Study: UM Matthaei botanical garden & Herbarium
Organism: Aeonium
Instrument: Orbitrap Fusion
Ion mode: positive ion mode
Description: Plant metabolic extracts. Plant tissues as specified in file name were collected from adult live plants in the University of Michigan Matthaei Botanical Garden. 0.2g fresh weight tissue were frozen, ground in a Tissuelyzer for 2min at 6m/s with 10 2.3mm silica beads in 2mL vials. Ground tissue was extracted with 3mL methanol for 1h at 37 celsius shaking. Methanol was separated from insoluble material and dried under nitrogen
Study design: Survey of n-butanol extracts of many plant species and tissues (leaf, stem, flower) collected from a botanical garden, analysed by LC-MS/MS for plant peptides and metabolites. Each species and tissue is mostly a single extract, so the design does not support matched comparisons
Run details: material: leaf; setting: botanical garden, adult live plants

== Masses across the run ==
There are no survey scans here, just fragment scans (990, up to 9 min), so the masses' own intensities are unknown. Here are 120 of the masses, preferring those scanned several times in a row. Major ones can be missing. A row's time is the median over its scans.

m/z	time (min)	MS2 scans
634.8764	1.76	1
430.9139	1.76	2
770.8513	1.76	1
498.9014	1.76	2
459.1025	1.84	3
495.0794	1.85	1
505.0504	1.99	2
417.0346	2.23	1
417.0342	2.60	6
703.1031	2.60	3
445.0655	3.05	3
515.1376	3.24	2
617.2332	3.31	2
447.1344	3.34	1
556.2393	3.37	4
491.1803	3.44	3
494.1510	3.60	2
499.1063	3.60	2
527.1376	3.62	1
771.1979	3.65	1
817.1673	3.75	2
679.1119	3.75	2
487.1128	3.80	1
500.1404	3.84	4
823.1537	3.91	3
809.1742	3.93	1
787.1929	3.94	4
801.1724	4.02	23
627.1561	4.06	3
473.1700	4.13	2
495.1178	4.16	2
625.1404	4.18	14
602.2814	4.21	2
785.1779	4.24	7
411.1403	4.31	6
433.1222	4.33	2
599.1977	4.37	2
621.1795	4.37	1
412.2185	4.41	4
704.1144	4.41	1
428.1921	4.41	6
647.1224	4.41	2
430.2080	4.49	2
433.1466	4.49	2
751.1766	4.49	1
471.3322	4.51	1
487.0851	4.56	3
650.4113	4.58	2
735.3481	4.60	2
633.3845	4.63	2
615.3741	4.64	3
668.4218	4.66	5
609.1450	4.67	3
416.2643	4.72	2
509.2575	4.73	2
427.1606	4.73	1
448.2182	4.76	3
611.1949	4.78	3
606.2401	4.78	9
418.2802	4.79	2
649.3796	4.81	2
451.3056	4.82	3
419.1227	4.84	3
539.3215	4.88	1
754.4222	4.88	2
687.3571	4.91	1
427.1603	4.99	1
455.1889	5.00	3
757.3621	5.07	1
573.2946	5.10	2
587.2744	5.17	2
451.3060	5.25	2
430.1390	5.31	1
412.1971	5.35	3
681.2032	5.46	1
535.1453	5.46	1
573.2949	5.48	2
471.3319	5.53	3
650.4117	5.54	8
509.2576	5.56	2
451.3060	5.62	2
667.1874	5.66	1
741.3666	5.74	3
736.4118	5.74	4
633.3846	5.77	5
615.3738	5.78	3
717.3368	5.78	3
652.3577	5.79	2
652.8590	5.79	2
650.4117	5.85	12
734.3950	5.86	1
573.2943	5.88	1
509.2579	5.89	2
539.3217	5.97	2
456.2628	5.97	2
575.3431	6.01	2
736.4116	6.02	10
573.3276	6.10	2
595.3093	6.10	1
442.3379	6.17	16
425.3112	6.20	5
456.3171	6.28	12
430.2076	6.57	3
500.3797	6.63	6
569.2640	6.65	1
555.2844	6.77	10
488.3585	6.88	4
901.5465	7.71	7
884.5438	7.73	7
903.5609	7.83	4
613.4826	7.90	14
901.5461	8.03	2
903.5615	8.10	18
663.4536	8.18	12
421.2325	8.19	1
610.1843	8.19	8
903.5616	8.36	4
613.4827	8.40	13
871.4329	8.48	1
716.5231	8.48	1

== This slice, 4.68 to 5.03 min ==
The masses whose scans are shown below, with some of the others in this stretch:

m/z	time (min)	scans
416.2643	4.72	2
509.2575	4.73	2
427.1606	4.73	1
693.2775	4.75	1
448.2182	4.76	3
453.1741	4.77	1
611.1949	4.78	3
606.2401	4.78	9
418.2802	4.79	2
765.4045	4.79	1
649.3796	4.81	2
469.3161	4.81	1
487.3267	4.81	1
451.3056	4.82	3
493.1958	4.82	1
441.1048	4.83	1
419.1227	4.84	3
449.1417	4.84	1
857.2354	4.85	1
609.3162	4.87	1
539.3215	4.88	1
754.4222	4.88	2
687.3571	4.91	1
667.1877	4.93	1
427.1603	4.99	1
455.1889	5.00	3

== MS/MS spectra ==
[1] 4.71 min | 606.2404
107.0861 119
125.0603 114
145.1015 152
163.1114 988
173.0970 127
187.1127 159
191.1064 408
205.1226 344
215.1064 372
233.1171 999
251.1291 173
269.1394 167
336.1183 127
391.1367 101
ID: Ion C26H40NO15+, likely [M+NH4]+ of C26H36O15; structure open. Confidence 0.85.
Peaks:
  107.0861 = C8H11+
  125.0603 = C7H9O2+
  145.1015 = C11H13+
  163.1114 = C11H15O+
  173.0970 = C12H13O+
  187.1127 = C13H15O+
  191.1064 = C12H15O2+
  205.1226 = C13H17O2+
  215.1064 = C14H15O2+
  233.1171 = C14H17O3+
  251.1291 = C14H19O4+
  269.1394 = C14H21O5+

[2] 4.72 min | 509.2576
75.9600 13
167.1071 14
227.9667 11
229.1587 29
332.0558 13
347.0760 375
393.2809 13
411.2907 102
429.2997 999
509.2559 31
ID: Ion formula probably C27H41O7S+. Confidence 0.50.
Peaks:
  411.2907 = C27H39O3+ (loss of H2O4S)
  429.2997 = C27H41O4+ (loss of SO3)
  509.2559 = C27H41O7S+ (precursor)

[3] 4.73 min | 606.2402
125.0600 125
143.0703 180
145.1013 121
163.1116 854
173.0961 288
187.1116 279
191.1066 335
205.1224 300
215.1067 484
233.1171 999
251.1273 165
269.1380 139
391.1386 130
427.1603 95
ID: Ion C26H40NO15+, likely [M+NH4]+ of C26H36O15; structure open. Confidence 0.85.
Peaks:
  125.0600 = C7H9O2+
  143.0703 = C7H11O3+
  145.1013 = C11H13+
  163.1116 = C11H15O+
  173.0961 = C12H13O+
  187.1116 = C13H15O+
  191.1066 = C12H15O2+
  205.1224 = C13H17O2+
  215.1067 = C14H15O2+
  233.1171 = C14H17O3+
  251.1273 = C14H19O4+
  269.1380 = C14H21O5+
  427.1603 = C20H27O10+

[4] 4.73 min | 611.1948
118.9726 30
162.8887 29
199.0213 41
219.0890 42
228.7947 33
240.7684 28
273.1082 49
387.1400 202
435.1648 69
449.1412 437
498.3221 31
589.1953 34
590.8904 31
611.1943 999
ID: Elutes with scan 1, and the two masses fit one molecule, C26H36O15, as [M+NH4]+ there and [M+Na]+ here. That would make the ion C26H36NaO15+.
Peaks:
  199.0213 = C6H8NaO6+
  387.1400 = C19H24NaO7+
  449.1412 = C20H26NaO10+
  611.1943 = C26H36NaO15+ (precursor)

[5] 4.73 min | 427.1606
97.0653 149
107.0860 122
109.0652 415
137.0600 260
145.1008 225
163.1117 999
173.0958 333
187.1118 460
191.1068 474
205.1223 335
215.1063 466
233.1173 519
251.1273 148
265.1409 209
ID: Ion formula C20H27O10+; adduct and structure open. Confidence 0.99.
Peaks:
  97.0653 = C6H9O+
  107.0860 = C8H11+
  109.0652 = C7H9O+
  137.0600 = C8H9O2+
  145.1008 = C11H13+
  163.1117 = C11H15O+
  173.0958 = C12H13O+
  187.1118 = C13H15O+
  191.1068 = C12H15O2+
  205.1223 = C13H17O2+
  215.1063 = C14H15O2+
  233.1173 = C14H17O3+
  251.1273 = C14H19O4+

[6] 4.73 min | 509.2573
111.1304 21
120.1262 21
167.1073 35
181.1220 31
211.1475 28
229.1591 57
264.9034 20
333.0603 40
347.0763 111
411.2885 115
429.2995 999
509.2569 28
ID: Ion formula probably C27H41O7S+. Confidence 0.74.
Peaks:
  229.1591 = C16H21O+
  411.2885 = C27H39O3+ (loss of H2O4S)
  429.2995 = C27H41O4+ (loss of SO3)
  509.2569 = C27H41O7S+ (precursor)
Candidates for C27H40O7S [M+H]+, with the chance of each:
  C=C1CCC2(OC1)OC1CC3C4CC=C5CC(O)CC(OS(=O)(=O)O)C5(C)C4CCC3(C)C1C2C (in silico), p=0.09
  C=C1CCC2(OC1)OC1CC3C4CC=C5CC(OS(=O)(=O)O)CC(O)C5(C)C4CCC3(C)C1C2C (in silico), p=0.04
  something else, p=0.87

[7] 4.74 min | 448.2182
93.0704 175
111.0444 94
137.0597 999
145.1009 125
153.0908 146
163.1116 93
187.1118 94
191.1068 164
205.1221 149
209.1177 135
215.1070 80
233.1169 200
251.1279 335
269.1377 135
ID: Ion C20H34NO10+, likely [M+NH4]+ of C20H30O10; structure open. Confidence 0.99.
Peaks:
  93.0704 = C7H9+
  111.0444 = C6H7O2+
  137.0597 = C8H9O2+
  145.1009 = C11H13+
  153.0908 = C9H13O2+
  163.1116 = C11H15O+
  187.1118 = C13H15O+
  191.1068 = C12H15O2+
  205.1221 = C13H17O2+
  209.1177 = C12H17O3+
  215.1070 = C14H15O2+
  233.1169 = C14H17O3+
  251.1279 = C14H19O4+
  269.1377 = C14H21O5+

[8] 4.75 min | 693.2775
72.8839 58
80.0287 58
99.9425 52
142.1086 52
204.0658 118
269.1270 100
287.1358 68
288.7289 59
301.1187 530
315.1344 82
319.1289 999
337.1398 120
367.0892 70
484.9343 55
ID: Ion C35H41N4O11+, likely [M+H]+ of C35H40N4O11; structure open. Confidence 0.71. Likely class: Tetrapyrroles and derivatives.
Peaks:
  204.0658 = C11H10NO3+
  287.1358 = C11H19N4O5+
  301.1187 = C16H17N2O4+
  315.1344 = C17H19N2O4+
  319.1289 = C16H19N2O5+
  337.1398 = C16H21N2O6+
  367.0892 = C14H15N4O8+
Candidates for C35H40N4O11 [M+H]+, with the chance of each:
  COC(=O)C1C(=O)c2c([nH]c(Cc3[nH]c(C=O)c(C)c3CCO)c2C)C1c1[nH]c(C=C2NC(=O)C(C(O)CO)=C2CO)c(C)c1CCC(=O)O (in silico), p=0.11
  something else, p=0.89

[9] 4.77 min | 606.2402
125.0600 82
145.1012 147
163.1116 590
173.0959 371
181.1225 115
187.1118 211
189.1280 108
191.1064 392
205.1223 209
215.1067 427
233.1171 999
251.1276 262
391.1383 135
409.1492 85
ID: Ion C26H40NO15+, likely [M+NH4]+ of C26H36O15; structure open. Confidence 0.86.
Peaks:
  125.0600 = C7H9O2+
  145.1012 = C11H13+
  163.1116 = C11H15O+
  173.0959 = C12H13O+
  181.1225 = C11H17O2+
  187.1118 = C13H15O+
  189.1280 = C13H17O+
  191.1064 = C12H15O2+
  205.1223 = C13H17O2+
  215.1067 = C14H15O2+
  233.1171 = C14H17O3+
  251.1276 = C14H19O4+
  409.1492 = C20H25O9+

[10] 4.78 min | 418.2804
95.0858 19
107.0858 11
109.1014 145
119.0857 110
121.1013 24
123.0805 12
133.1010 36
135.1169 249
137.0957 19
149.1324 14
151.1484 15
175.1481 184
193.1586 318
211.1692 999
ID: Ion C21H40NO7+, likely [M+NH4]+ of C21H36O7; structure open. Confidence 0.88.
Peaks:
  109.1014 = C8H13+
  119.0857 = C9H11+
  135.1169 = C10H15+
  175.1481 = C13H19+
  193.1586 = C13H21O+
  211.1692 = C13H23O2+

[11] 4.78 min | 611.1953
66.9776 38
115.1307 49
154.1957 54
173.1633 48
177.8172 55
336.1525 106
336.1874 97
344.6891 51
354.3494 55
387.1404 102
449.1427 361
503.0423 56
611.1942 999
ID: Comes out with scan 1, and together they fit one molecule, C26H36O15, as [M+NH4]+ there and [M+Na]+ here. The ion is then C26H36NaO15+.
Peaks:
  336.1525 = C25H20O+•
  387.1404 = C19H24NaO7+
  449.1427 = C20H26NaO10+
  611.1942 = C26H36NaO15+ (precursor)

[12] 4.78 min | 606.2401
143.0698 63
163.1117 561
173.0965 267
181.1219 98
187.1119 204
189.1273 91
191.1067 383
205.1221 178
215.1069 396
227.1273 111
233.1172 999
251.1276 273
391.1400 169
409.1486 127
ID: Ion C26H40NO15+, likely [M+NH4]+ of C26H36O15; structure open. Confidence 0.86.
Peaks:
  143.0698 = C7H11O3+
  163.1117 = C11H15O+
  173.0965 = C12H13O+
  181.1219 = C11H17O2+
  187.1119 = C13H15O+
  189.1273 = C13H17O+
  191.1067 = C12H15O2+
  205.1221 = C13H17O2+
  215.1069 = C14H15O2+
  227.1273 = C12H19O4+
  233.1172 = C14H17O3+
  251.1276 = C14H19O4+
  409.1486 = C20H25O9+

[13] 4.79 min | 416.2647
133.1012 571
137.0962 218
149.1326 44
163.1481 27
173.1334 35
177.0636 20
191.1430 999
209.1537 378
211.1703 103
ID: Ion C21H38NO7+, likely [M+NH4]+ of C21H34O7; structure open. Confidence 0.74.
Peaks:
  133.1012 = C10H13+
  137.0962 = C9H13O+
  149.1326 = C11H17+
  191.1430 = C13H19O+
  209.1537 = C13H21O2+
  211.1703 = C13H23O2+

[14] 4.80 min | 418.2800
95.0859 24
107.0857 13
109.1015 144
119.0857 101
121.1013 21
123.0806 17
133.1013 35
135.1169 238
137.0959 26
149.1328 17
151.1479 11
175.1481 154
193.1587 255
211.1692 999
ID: Ion formula C21H40NO7+; adduct and structure open. Confidence 0.96.
Peaks:
  109.1015 = C8H13+
  119.0857 = C9H11+
  135.1169 = C10H15+
  175.1481 = C13H19+
  193.1587 = C13H21O+
  211.1692 = C13H23O2+

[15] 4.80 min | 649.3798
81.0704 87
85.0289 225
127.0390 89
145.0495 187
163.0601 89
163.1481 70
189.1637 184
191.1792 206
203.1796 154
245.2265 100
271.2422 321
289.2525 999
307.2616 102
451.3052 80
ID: Ion C32H57O13+, likely [M+H]+ of C32H56O13; structure open. Confidence 0.96. Likely class: Prenol lipids.
Peaks:
  81.0704 = C6H9+
  85.0289 = C4H5O2+
  127.0390 = C6H7O3+
  145.0495 = C6H9O4+
  163.0601 = C6H11O5+
  163.1481 = C12H19+
  189.1637 = C14H21+
  191.1792 = C14H23+
  203.1796 = C15H23+
  245.2265 = C18H29+
  271.2422 = C20H31+
  289.2525 = C20H33O+
  451.3052 = C26H43O6+

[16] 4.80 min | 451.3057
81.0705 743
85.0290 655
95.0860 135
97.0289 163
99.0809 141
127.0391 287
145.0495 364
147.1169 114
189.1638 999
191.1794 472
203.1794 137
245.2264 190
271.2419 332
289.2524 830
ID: Ion formula C26H43O6+; adduct and structure open. Confidence 0.93.
Peaks:
  81.0705 = C6H9+
  85.0290 = C4H5O2+
  95.0860 = C7H11+
  97.0289 = C5H5O2+
  99.0809 = C6H11O+
  127.0391 = C6H7O3+
  145.0495 = C6H9O4+
  147.1169 = C11H15+
  189.1638 = C14H21+
  191.1794 = C14H23+
  203.1794 = C15H23+
  245.2264 = C18H29+
  271.2419 = C20H31+
  289.2524 = C20H33O+

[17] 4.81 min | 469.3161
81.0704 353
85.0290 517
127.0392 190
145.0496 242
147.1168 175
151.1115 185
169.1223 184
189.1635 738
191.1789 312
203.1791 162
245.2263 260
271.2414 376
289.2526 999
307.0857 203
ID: Ion formula C26H45O7+; adduct and structure open. Confidence 0.91.
Peaks:
  81.0704 = C6H9+
  85.0290 = C4H5O2+
  127.0392 = C6H7O3+
  145.0496 = C6H9O4+
  147.1168 = C11H15+
  151.1115 = C10H15O+
  169.1223 = C10H17O2+
  189.1635 = C14H21+
  191.1789 = C14H23+
  203.1791 = C15H23+
  245.2263 = C18H29+
  271.2414 = C20H31+
  289.2526 = C20H33O+

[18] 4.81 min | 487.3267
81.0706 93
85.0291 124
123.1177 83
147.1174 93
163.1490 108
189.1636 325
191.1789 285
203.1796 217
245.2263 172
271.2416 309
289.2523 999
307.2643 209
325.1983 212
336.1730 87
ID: Ion C26H47O8+, likely [M+H]+ of C26H46O8; structure open. Confidence 0.78. Likely class: Prenol lipids.
Peaks:
  81.0706 = C6H9+
  85.0291 = C4H5O2+
  123.1177 = C9H15+
  147.1174 = C11H15+
  163.1490 = C12H19+
  189.1636 = C14H21+
  191.1789 = C14H23+
  203.1796 = C15H23+
  245.2263 = C18H29+
  289.2523 = C20H33O+
  307.2643 = C20H35O2+

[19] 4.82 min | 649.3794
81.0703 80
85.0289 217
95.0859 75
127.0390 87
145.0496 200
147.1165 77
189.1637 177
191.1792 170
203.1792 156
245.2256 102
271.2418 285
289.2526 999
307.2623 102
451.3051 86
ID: Ion C32H57O13+, likely [M+H]+ of C32H56O13; structure open. Confidence 0.97. Likely class: Prenol lipids.
Peaks:
  81.0703 = C6H9+
  85.0289 = C4H5O2+
  95.0859 = C7H11+
  127.0390 = C6H7O3+
  145.0496 = C6H9O4+
  147.1165 = C11H15+
  189.1637 = C14H21+
  191.1792 = C14H23+
  203.1792 = C15H23+
  245.2256 = C18H29+
  271.2418 = C20H31+
  289.2526 = C20H33O+
  307.2623 = C20H35O2+
  451.3051 = C26H43O6+

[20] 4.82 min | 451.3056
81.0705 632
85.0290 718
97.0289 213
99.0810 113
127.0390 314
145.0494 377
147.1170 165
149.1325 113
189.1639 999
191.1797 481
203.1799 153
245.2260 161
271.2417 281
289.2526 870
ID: Appears at about the same time as scan 18, and together they fit one molecule, C26H46O8, as [M+H]+ there and [M+H-2H2O]+ here. So this ion is probably C26H43O6+.
Peaks:
  81.0705 = C6H9+
  85.0290 = C4H5O2+
  97.0289 = C5H5O2+
  99.0810 = C6H11O+
  127.0390 = C6H7O3+
  145.0494 = C6H9O4+
  147.1170 = C11H15+
  149.1325 = C11H17+
  189.1639 = C14H21+
  191.1797 = C14H23+
  203.1799 = C15H23+
  245.2260 = C18H29+
  271.2417 = C20H31+
  289.2526 = C20H33O+

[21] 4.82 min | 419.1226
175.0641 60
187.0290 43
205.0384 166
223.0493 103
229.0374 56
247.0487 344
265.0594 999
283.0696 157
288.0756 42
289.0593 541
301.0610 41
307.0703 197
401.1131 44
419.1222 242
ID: Reads as metal adduct ion. Confidence 0.71.

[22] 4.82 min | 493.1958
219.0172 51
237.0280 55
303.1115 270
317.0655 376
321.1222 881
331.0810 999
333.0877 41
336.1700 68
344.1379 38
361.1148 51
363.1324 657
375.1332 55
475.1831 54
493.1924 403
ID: Formula candidates: C27H29N2O7+, score 0.56. If right, neutral C27H28N2O7, [M+H]+. Under C27H29N2O7+: fragment formulas: 375.1332 C22H19N2O4+, 331.0810 C17H15O7+, 321.1222 C19H17N2O3+, 317.0655 C16H13O7+. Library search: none.

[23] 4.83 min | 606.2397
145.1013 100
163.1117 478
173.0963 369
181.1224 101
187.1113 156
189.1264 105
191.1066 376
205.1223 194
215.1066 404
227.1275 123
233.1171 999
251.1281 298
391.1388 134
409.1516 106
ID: Ion C26H40NO15+, likely [M+NH4]+ of C26H36O15; structure open. Confidence 0.85.
Peaks:
  145.1013 = C11H13+
  163.1117 = C11H15O+
  173.0963 = C12H13O+
  181.1224 = C11H17O2+
  187.1113 = C13H15O+
  191.1066 = C12H15O2+
  205.1223 = C13H17O2+
  215.1066 = C14H15O2+
  227.1275 = C12H19O4+
  233.1171 = C14H17O3+
  251.1281 = C14H19O4+
  409.1516 = C20H25O9+

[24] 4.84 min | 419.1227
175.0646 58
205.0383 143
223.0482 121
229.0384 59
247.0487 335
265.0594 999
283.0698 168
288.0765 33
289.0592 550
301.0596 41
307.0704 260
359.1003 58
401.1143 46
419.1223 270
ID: Reads as metal adduct ion. Confidence 0.71.

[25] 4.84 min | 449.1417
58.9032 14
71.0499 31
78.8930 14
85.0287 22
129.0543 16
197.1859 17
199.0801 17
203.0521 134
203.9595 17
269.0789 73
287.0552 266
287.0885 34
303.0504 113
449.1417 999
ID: Ion formula probably C20H26NaO10+.

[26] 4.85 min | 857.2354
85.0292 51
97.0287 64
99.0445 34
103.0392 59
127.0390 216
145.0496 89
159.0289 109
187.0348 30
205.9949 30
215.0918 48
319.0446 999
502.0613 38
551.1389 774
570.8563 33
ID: Ion formula probably C37H45O23+. Another ion of the same compound would help confirm this. Confidence 0.74.
Peaks:
  85.0292 = C4H5O2+
  97.0287 = C5H5O2+
  103.0392 = C4H7O3+
  127.0390 = C6H7O3+
  145.0496 = C6H9O4+
  159.0289 = C6H7O5+
  215.0918 = C10H15O5+
  319.0446 = C15H11O8+
  551.1389 = C25H27O14+

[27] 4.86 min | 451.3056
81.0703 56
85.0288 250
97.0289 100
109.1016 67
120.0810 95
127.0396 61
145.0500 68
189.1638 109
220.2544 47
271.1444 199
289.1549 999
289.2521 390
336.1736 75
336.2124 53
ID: Comes out with scan 18, and together they fit one molecule, C26H46O8, as [M+H]+ there and [M+H-2H2O]+ here. That would make the ion C26H43O6+.

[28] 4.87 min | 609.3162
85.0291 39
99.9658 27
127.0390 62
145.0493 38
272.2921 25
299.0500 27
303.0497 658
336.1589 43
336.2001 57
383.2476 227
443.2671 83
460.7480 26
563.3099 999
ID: Precursor loses CH2O2 to 563.3099. Formula candidates: C34H45N2O8+, score 0.59. If right, neutral C34H44N2O8, [M+H]+. Under C34H45N2O8+: fragment formulas: 563.3099 C33H43N2O6+, 383.2476 C27H31N2+, 336.1589 C21H22NO3+, 303.0497 C15H11O7+, 127.0390 C6H7O3+. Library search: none.

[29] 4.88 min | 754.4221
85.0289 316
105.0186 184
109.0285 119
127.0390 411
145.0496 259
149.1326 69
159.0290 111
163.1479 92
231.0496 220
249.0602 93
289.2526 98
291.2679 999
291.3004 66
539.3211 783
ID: Small ions: 163.1479 C12H19+, 149.1326 C11H17+, 109.0285 C6H5O2+, 105.0186 C3H5O4+, 85.0289 C4H5O2+. No confident formula. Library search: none.

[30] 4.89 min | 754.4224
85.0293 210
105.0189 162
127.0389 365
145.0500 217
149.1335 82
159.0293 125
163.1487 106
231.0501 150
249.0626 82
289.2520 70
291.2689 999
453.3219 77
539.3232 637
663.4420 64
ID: Small ions: 163.1487 C12H19+, 105.0189 C3H5O4+, 85.0293 C4H5O2+. No confident formula. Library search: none.

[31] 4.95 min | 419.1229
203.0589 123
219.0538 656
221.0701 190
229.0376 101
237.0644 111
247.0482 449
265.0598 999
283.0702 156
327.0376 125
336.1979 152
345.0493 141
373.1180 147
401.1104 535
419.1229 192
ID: Reads as metal adduct ion. Confidence 0.53.

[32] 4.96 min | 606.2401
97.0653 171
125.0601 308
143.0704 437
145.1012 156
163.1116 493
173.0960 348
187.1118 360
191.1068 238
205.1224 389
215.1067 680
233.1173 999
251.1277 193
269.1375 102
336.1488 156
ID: Ion C26H40NO15+, likely [M+NH4]+ of C26H36O15; structure open. Confidence 0.84.
Peaks:
  97.0653 = C6H9O+
  125.0601 = C7H9O2+
  143.0704 = C7H11O3+
  145.1012 = C11H13+
  163.1116 = C11H15O+
  173.0960 = C12H13O+
  187.1118 = C13H15O+
  191.1068 = C12H15O2+
  205.1224 = C13H17O2+
  215.1067 = C14H15O2+
  233.1173 = C14H17O3+
  251.1277 = C14H19O4+
  269.1375 = C14H21O5+

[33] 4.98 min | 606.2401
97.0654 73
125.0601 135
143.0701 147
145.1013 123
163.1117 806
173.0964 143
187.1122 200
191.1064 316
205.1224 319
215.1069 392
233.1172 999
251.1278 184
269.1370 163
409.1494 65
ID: Ion C26H40NO15+, likely [M+NH4]+ of C26H36O15; structure open. Confidence 0.86.
Peaks:
  97.0654 = C6H9O+
  125.0601 = C7H9O2+
  143.0701 = C7H11O3+
  145.1013 = C11H13+
  163.1117 = C11H15O+
  173.0964 = C12H13O+
  187.1122 = C13H15O+
  191.1064 = C12H15O2+
  205.1224 = C13H17O2+
  215.1069 = C14H15O2+
  233.1172 = C14H17O3+
  251.1278 = C14H19O4+
  409.1494 = C20H25O9+

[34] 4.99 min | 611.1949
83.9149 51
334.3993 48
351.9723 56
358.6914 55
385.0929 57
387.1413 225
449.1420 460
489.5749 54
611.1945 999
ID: This mass peaks at the same time as that of scan 1, and together they fit one molecule, C26H36O15, as [M+NH4]+ there and [M+Na]+ here. The ion is then C26H36NaO15+.
Peaks:
  387.1413 = C19H24NaO7+
  449.1420 = C20H26NaO10+
  611.1945 = C26H36NaO15+ (precursor)

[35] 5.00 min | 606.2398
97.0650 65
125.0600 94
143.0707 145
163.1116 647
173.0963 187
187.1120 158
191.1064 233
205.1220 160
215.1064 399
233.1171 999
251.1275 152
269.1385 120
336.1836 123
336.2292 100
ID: Ion C26H40NO15+, likely [M+NH4]+ of C26H36O15; structure open. Confidence 0.85.
Peaks:
  97.0650 = C6H9O+
  125.0600 = C7H9O2+
  143.0707 = C7H11O3+
  163.1116 = C11H15O+
  173.0963 = C12H13O+
  187.1120 = C13H15O+
  191.1064 = C12H15O2+
  205.1220 = C13H17O2+
  215.1064 = C14H15O2+
  233.1171 = C14H17O3+
  251.1275 = C14H19O4+
  269.1385 = C14H21O5+
  336.2292 = C20H32O4+•

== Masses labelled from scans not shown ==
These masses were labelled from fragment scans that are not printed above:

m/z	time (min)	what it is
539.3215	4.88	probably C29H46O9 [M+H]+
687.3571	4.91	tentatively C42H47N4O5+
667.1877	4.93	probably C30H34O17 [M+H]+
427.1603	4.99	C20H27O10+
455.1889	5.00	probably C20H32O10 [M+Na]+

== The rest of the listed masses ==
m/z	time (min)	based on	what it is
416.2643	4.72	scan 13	probably C21H34O7 [M+NH4]+
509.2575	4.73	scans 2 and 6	tentatively C27H41O7S+
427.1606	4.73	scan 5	C20H27O10+
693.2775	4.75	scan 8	probably C35H40N4O11 [M+H]+
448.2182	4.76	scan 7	probably C20H30O10 [M+NH4]+
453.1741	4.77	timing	probably [M+Na]+ of the molecule that gives 448.2182 (C20H30O10)
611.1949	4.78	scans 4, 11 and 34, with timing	probably [M+Na]+ of the molecule that gives 606.2401 (C26H36O15)
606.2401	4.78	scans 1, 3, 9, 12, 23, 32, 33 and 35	probably C26H36O15 [M+NH4]+
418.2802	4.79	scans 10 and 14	probably C21H36O7 [M+NH4]+
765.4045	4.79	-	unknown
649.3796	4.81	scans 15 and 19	probably C32H56O13 [M+H]+
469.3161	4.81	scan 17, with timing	probably [M+H-H2O]+ of the molecule that gives 487.3267 (C26H46O8)
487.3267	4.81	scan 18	probably C26H46O8 [M+H]+
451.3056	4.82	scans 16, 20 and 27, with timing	probably [M+H-2H2O]+ of the molecule that gives 487.3267 (C26H46O8)
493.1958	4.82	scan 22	unknown
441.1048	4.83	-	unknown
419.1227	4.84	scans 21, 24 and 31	probably a metal adduct ion
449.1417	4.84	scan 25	tentatively C20H26NaO10+
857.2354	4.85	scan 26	tentatively C37H45O23+
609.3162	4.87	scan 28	unknown
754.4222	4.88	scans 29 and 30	unknown

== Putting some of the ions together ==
- At 4.76 min, 2 masses probably come from one molecule, C20H30O10: 448.2182 [M+NH4]+ and 453.1741 [M+Na]+.
- At 4.78 min, 2 masses probably come from one molecule, C26H36O15: 606.2401 [M+NH4]+ and 611.1949 [M+Na]+.
- At 4.81 min, 3 masses probably come from one molecule, C26H46O8: 487.3267 [M+H]+, 469.3161 [M+H-H2O]+ and 451.3056 [M+H-2H2O]+.